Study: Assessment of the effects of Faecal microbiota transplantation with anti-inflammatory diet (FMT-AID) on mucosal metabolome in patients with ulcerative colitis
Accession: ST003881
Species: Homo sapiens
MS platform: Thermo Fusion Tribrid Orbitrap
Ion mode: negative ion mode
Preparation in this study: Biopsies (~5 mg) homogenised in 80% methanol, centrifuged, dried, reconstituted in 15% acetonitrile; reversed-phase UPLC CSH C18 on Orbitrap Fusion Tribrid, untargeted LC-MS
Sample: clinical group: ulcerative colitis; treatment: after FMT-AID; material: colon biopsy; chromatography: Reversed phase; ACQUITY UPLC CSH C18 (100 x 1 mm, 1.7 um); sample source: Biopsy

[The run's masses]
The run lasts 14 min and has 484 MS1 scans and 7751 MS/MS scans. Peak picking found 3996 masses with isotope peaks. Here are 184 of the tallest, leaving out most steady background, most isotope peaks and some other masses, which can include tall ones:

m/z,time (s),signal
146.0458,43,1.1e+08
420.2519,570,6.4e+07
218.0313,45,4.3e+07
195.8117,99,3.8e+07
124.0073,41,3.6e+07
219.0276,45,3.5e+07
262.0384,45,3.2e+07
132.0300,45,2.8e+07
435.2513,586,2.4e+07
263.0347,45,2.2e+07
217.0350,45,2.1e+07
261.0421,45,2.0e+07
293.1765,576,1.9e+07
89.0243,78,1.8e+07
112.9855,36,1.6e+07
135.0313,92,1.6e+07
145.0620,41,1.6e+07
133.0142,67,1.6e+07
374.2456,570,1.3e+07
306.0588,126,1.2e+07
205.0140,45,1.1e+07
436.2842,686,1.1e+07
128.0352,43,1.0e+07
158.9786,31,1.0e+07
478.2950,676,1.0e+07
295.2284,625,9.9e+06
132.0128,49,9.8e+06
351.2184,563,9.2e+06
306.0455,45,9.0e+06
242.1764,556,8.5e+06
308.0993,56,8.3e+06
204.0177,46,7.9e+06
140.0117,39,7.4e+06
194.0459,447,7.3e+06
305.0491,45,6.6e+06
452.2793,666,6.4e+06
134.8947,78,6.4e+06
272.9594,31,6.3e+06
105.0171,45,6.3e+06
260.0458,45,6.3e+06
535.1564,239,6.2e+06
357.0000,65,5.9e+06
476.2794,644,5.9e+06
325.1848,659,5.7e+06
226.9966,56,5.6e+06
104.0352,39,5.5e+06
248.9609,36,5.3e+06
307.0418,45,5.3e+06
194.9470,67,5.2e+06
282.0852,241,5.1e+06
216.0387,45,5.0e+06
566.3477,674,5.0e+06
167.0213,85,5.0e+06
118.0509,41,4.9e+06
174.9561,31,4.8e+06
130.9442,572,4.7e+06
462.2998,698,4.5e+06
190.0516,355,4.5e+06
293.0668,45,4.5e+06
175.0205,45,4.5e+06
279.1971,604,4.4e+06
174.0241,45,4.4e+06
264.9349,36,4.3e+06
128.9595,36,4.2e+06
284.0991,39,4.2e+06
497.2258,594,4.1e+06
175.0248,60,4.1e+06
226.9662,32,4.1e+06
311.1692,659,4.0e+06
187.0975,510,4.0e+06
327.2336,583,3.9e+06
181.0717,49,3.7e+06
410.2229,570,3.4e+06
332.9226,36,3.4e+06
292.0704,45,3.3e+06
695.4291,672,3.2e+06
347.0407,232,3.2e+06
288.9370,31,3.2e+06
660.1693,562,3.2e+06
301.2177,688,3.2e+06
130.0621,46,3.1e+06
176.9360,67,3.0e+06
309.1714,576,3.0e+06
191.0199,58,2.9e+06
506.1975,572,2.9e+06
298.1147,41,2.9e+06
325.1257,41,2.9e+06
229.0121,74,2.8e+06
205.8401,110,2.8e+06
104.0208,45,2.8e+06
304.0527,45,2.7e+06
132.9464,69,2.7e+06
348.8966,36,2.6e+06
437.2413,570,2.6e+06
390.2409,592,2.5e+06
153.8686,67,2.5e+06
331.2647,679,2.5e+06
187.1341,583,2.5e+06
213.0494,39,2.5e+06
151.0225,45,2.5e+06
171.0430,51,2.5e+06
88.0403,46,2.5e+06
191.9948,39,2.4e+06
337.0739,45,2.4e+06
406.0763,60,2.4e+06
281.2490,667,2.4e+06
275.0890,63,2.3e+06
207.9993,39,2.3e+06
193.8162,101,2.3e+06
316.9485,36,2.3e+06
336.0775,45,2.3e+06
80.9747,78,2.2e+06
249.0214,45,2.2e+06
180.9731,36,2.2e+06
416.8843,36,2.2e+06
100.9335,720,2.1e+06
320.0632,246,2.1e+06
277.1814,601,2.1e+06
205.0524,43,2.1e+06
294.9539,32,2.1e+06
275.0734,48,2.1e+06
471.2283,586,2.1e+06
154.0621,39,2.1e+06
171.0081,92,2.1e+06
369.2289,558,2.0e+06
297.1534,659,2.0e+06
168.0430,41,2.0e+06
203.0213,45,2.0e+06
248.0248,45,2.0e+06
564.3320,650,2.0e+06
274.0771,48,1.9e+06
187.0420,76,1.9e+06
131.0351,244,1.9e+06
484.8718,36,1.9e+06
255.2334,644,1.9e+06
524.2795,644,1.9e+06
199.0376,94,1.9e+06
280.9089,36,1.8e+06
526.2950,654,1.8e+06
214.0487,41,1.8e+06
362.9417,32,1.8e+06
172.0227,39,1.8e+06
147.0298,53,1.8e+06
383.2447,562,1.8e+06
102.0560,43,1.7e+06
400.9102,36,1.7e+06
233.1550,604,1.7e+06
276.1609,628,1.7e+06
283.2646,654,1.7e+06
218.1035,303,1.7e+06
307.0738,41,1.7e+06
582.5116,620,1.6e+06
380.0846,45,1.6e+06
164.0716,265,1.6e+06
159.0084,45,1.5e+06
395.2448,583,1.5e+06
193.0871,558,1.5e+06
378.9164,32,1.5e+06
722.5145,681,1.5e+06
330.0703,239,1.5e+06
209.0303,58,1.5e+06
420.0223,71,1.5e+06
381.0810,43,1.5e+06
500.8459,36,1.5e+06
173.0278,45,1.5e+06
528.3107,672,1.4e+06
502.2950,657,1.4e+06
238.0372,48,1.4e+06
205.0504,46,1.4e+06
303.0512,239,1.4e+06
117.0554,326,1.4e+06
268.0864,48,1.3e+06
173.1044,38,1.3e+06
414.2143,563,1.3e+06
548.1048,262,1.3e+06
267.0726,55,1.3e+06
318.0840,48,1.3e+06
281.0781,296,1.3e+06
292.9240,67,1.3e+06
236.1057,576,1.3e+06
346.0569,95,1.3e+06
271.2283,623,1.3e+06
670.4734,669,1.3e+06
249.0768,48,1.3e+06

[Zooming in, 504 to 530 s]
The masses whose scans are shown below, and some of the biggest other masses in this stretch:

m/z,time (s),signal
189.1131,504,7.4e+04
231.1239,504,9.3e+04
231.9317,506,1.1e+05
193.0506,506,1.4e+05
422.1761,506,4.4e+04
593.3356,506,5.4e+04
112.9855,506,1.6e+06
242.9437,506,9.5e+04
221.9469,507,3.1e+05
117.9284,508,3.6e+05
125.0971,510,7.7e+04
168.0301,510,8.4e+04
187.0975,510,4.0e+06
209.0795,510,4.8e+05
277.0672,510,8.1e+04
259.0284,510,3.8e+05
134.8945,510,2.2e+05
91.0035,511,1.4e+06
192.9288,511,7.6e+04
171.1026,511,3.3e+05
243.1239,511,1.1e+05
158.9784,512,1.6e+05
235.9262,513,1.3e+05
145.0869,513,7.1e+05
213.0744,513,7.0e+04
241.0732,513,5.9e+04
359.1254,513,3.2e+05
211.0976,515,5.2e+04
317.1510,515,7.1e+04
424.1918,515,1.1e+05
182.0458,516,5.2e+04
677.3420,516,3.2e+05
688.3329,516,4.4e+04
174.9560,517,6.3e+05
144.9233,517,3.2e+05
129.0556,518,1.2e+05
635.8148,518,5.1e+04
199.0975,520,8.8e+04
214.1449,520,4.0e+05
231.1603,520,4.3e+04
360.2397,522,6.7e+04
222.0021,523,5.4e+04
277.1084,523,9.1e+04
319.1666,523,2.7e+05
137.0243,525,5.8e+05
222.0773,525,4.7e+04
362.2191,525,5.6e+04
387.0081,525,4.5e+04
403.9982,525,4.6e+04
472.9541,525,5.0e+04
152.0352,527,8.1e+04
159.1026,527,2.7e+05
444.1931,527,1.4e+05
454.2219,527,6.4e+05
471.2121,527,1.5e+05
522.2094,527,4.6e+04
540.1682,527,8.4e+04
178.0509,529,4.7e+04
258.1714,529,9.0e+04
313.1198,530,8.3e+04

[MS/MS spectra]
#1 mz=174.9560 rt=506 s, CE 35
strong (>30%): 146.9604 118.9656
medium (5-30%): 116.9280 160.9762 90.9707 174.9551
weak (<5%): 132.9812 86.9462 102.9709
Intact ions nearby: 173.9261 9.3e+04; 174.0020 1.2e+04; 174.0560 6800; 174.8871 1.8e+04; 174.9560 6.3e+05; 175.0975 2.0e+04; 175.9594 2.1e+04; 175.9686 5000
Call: Reads as calcium adduct ion (CaC3H3O6-).

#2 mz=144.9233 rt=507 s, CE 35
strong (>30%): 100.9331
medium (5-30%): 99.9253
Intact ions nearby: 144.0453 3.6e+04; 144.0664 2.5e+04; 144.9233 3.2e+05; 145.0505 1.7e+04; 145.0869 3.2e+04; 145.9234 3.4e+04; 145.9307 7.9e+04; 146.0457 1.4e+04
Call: Reads as inorganic or metal-containing ion.

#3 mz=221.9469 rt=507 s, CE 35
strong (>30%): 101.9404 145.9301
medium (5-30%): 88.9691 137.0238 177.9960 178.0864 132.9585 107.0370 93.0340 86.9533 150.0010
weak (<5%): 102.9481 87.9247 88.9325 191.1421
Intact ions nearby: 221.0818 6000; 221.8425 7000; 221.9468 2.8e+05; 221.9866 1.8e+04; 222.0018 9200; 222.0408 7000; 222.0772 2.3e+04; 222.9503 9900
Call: Reads as iron adduct ion (FeC4H6O7-).

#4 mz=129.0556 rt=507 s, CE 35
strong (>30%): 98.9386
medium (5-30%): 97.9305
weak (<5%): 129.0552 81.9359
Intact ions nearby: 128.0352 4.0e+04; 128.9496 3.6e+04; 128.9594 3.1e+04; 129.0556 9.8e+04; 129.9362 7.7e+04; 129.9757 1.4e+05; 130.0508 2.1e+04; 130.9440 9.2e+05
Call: Best ion formula, uncertain: C6H9O3-. A better scan would help confirm this. Some main peaks are unassigned, so the spectrum may be mixed.

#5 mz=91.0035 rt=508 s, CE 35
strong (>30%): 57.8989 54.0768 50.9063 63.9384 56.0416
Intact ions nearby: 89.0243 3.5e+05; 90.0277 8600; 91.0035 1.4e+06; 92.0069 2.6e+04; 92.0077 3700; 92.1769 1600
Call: Reads as inorganic or metal-containing ion.

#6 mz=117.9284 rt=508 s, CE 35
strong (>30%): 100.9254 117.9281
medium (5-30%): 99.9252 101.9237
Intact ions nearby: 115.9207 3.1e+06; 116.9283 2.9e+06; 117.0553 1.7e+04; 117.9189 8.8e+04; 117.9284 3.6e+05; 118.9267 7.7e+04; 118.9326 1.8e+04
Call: Reads as inorganic or metal-containing ion. A better scan would help confirm this.

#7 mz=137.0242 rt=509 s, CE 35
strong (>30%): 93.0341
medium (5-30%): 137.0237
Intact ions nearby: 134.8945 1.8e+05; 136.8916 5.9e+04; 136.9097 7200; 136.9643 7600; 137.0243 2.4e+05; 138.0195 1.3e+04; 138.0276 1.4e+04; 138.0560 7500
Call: Likely formula C7H6O3 ([M-H]-, ion C7H5O3-). Class: Benzene and substituted derivatives. A better scan would help confirm this.
Annotated peaks:
- m/z 137.0237 precursor
- m/z 93.0341 C6H5O-

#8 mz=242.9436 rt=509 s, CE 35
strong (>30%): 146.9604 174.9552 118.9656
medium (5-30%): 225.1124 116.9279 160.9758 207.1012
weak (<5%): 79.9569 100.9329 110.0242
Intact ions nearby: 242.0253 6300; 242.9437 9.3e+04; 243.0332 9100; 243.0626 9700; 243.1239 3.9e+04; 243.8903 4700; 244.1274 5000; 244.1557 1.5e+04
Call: Reads as inorganic or metal-containing ion. A better scan would help confirm this.

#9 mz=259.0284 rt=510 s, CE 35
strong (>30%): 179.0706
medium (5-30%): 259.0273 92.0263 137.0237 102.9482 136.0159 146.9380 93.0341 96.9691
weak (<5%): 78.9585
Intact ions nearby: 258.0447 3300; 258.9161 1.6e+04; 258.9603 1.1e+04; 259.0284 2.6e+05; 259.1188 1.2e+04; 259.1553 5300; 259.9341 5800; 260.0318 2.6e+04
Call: [M-H]- of C10H12O6S, probably propyl 4-hydroxybenzoate sulfate, CCCOC(=O)c1ccc(OS(=O)(=O)O)cc1. Class: Benzene and substituted derivatives.
Possible structures for C10H12O6S [M-H]- (probability):
- 0.76 propyl 4-hydroxybenzoate sulfate, CCCOC(=O)c1ccc(OS(=O)(=O)O)cc1
- 0.24 something else
Annotated peaks:
- m/z 259.0273 precursor
- m/z 179.0706 C10H11O3- from *Oc1ccc(C(=O)OCCC)cc1
- m/z 137.0237 C7H5O3-
- m/z 93.0341 C6H5O-
- m/z 92.0263 C6H4O-•

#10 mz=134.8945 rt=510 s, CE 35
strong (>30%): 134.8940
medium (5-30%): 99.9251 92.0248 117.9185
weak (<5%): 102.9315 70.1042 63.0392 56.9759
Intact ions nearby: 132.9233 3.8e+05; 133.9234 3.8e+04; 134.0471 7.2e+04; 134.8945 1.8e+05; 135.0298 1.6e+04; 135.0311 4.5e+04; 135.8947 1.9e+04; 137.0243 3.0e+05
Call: Reads as inorganic or metal-containing ion.

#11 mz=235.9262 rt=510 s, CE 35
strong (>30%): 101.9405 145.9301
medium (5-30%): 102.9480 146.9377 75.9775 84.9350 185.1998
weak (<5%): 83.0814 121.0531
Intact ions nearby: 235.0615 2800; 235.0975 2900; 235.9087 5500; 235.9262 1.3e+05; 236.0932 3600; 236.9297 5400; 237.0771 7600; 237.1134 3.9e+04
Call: Reads as inorganic or metal-containing ion.

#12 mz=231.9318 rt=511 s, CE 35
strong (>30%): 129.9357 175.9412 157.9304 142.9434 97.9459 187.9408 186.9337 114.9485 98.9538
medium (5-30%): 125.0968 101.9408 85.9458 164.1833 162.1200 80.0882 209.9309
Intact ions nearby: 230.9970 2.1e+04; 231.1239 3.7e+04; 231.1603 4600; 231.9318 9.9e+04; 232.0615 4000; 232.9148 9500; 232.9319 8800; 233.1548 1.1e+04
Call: Reads as inorganic or metal-containing ion.

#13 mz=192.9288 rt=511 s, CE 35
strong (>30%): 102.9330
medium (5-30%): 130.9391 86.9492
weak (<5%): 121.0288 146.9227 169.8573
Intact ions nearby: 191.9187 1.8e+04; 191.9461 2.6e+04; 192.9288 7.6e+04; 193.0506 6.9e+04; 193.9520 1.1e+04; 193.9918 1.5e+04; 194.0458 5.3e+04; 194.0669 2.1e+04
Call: Reads as inorganic or metal-containing ion. The spectrum may be mixed.

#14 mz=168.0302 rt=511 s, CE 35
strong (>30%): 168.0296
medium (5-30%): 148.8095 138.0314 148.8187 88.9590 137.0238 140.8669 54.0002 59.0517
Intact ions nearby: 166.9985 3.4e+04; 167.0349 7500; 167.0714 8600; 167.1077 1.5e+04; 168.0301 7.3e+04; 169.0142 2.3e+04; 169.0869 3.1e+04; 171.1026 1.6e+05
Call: Best ion formula, uncertain: C7H6NO4-. A better scan would help confirm this.

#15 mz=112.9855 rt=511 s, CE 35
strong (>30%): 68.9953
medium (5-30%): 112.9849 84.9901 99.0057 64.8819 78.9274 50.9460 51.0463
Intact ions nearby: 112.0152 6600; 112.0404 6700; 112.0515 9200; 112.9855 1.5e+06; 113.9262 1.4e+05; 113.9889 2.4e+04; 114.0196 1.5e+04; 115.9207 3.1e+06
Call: Tentatively Trifluoroacetic acid, O=C(O)C(F)(F)F (C2HF3O2, [M-H]-). Class: Carboxylic acids and derivatives. A better scan would help confirm this.
Possible structures for C2HF3O2 [M-H]- (probability):
- 0.54 Trifluoroacetic acid, O=C(O)C(F)(F)F
- 0.14 2,2-difluoro-2-hydroxyacetyl fluoride, O=C(F)C(O)(F)F
- 0.03 fluoro 2,2-difluoroacetate, O=C(OF)C(F)F
- 0.29 something else
Annotated peaks:
- m/z 112.9849 precursor
- m/z 84.9901 CF3O-
- m/z 68.9953 CF3-

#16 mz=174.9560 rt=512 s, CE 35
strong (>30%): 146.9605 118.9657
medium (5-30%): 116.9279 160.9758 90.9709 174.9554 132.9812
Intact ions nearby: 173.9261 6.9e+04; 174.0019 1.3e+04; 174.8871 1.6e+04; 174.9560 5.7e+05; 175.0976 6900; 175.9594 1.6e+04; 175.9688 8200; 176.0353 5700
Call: Reads as calcium adduct ion (CaC3H3O6-).

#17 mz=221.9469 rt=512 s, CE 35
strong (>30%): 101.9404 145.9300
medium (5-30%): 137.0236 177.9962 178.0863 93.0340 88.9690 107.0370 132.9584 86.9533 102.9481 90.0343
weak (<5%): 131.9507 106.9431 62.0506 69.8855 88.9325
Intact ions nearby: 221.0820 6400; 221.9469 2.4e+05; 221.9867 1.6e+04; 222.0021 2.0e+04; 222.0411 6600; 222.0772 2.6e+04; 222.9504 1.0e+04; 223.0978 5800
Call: Reads as iron adduct ion (FeC4H6O7-).

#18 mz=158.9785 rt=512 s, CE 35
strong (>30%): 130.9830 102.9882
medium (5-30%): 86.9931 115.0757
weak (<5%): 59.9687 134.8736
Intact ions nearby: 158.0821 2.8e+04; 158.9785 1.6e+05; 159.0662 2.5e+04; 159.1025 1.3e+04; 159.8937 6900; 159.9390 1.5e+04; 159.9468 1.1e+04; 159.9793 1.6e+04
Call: Reads as magnesium adduct ion (MgC3H3O6-).

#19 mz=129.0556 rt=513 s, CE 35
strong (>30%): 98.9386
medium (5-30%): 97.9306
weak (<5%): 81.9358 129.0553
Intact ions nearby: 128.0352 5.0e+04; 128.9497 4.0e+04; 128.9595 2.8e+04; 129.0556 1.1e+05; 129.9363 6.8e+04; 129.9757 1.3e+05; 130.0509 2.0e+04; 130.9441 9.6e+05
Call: Best ion formula, uncertain: C6H9O3-. A better scan would help confirm this. Some main peaks are unassigned, so the spectrum may be mixed.

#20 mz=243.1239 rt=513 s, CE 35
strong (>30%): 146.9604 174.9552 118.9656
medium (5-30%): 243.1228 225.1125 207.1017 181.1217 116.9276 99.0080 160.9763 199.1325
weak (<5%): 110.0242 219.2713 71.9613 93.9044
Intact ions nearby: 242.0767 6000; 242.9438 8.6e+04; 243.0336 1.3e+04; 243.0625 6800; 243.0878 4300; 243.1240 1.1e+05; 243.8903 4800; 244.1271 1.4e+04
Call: Best ion formula, uncertain: C12H19O5-. The call may need more than this one scan. Some main peaks are unassigned, so the spectrum may be mixed. The spectrum may be mixed.

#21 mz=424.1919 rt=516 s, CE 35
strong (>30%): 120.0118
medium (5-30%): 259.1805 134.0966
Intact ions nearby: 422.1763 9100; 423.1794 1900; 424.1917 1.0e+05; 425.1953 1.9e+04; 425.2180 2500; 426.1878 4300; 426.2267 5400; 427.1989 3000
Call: Likely formula C20H31N3O5S ([M-H]-, ion C20H30N3O5S-). Class: Carboxylic acids and derivatives.
Annotated peaks:
- m/z 259.1805 C16H23N2O-
- m/z 134.0966 C9H12N-
- m/z 120.0118 C3H6NO2S-

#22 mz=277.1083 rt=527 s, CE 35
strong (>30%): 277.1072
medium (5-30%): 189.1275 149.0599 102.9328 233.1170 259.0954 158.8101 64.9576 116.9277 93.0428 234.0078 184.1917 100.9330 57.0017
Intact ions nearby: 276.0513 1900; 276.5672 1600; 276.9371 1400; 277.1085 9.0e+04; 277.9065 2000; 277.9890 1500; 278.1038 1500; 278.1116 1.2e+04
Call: Best ion formula, uncertain: C15H17O5-.

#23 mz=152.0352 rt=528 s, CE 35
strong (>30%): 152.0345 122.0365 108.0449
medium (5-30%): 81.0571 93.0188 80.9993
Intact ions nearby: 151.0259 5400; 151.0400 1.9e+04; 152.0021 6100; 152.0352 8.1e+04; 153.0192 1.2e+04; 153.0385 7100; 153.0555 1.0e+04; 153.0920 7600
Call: Likely formula C7H7NO3 ([M-H]-, ion C7H6NO3-).

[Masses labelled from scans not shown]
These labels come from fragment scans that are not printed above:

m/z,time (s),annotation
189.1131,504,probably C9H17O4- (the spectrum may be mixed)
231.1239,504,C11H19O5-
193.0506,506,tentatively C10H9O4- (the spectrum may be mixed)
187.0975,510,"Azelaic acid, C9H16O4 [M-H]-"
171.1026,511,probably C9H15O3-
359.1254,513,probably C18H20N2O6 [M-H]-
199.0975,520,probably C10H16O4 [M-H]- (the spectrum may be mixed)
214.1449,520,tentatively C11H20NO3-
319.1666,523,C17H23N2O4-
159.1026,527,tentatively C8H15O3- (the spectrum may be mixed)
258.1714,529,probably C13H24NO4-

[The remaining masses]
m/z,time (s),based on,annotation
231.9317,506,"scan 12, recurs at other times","probably an inorganic or metal-containing ion (perhaps background, or a peak's tail)"
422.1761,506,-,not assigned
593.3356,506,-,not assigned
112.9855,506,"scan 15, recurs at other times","tentatively Trifluoroacetic acid, C2HF3O2 [M-H]-, usually a lab contaminant (perhaps background, or a peak's tail)"
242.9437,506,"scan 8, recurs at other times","probably an inorganic or metal-containing ion (perhaps background, or a peak's tail)"
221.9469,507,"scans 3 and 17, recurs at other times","probably an iron adduct ion (perhaps background, or a peak's tail)"
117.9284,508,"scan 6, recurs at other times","probably an inorganic or metal-containing ion (perhaps background, or a peak's tail)"
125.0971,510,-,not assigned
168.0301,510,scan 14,tentatively C7H6NO4-
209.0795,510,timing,probably [M+Na-2H]- of the molecule that gives 187.0975 (Azelaic acid)
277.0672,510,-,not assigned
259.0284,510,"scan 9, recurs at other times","likely propyl 4-hydroxybenzoate sulfate, C10H12O6S [M-H]- (perhaps background, or a peak's tail)"
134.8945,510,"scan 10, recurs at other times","probably an inorganic or metal-containing ion (perhaps background, or a peak's tail)"
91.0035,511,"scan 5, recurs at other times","probably an inorganic or metal-containing ion (perhaps background, or a peak's tail)"
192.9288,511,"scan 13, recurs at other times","probably an inorganic or metal-containing ion (perhaps background, or a peak's tail)"
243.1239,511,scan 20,tentatively C12H19O5- (the spectrum may be mixed)
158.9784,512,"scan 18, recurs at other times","probably a magnesium adduct ion (perhaps background, or a peak's tail)"
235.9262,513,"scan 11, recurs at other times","probably an inorganic or metal-containing ion (perhaps background, or a peak's tail)"
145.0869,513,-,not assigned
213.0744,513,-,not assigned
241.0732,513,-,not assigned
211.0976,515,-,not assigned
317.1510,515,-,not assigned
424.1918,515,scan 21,probably C20H31N3O5S [M-H]-
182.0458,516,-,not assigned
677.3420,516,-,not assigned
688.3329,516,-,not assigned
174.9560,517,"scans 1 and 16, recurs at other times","probably a calcium adduct ion (perhaps background, or a peak's tail)"
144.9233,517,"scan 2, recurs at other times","probably an inorganic or metal-containing ion (perhaps background, or a peak's tail)"
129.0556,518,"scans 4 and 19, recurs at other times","tentatively C6H9O3- (the spectrum may be mixed) (perhaps background, or a peak's tail)"
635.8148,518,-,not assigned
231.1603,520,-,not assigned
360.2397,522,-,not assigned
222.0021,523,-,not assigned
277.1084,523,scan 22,tentatively C15H17O5-
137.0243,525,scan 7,probably C7H6O3 [M-H]-
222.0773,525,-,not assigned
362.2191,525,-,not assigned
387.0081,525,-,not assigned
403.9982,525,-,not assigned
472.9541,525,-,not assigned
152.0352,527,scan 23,probably C7H7NO3 [M-H]-
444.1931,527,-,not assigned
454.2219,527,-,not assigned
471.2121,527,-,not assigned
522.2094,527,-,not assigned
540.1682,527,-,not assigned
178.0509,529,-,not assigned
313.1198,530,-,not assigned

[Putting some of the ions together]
- At 510 s, 2 masses probably come from one molecule, Azelaic acid (C9H16O4): 187.0975 [M-H]- and 209.0795 [M+Na-2H]-.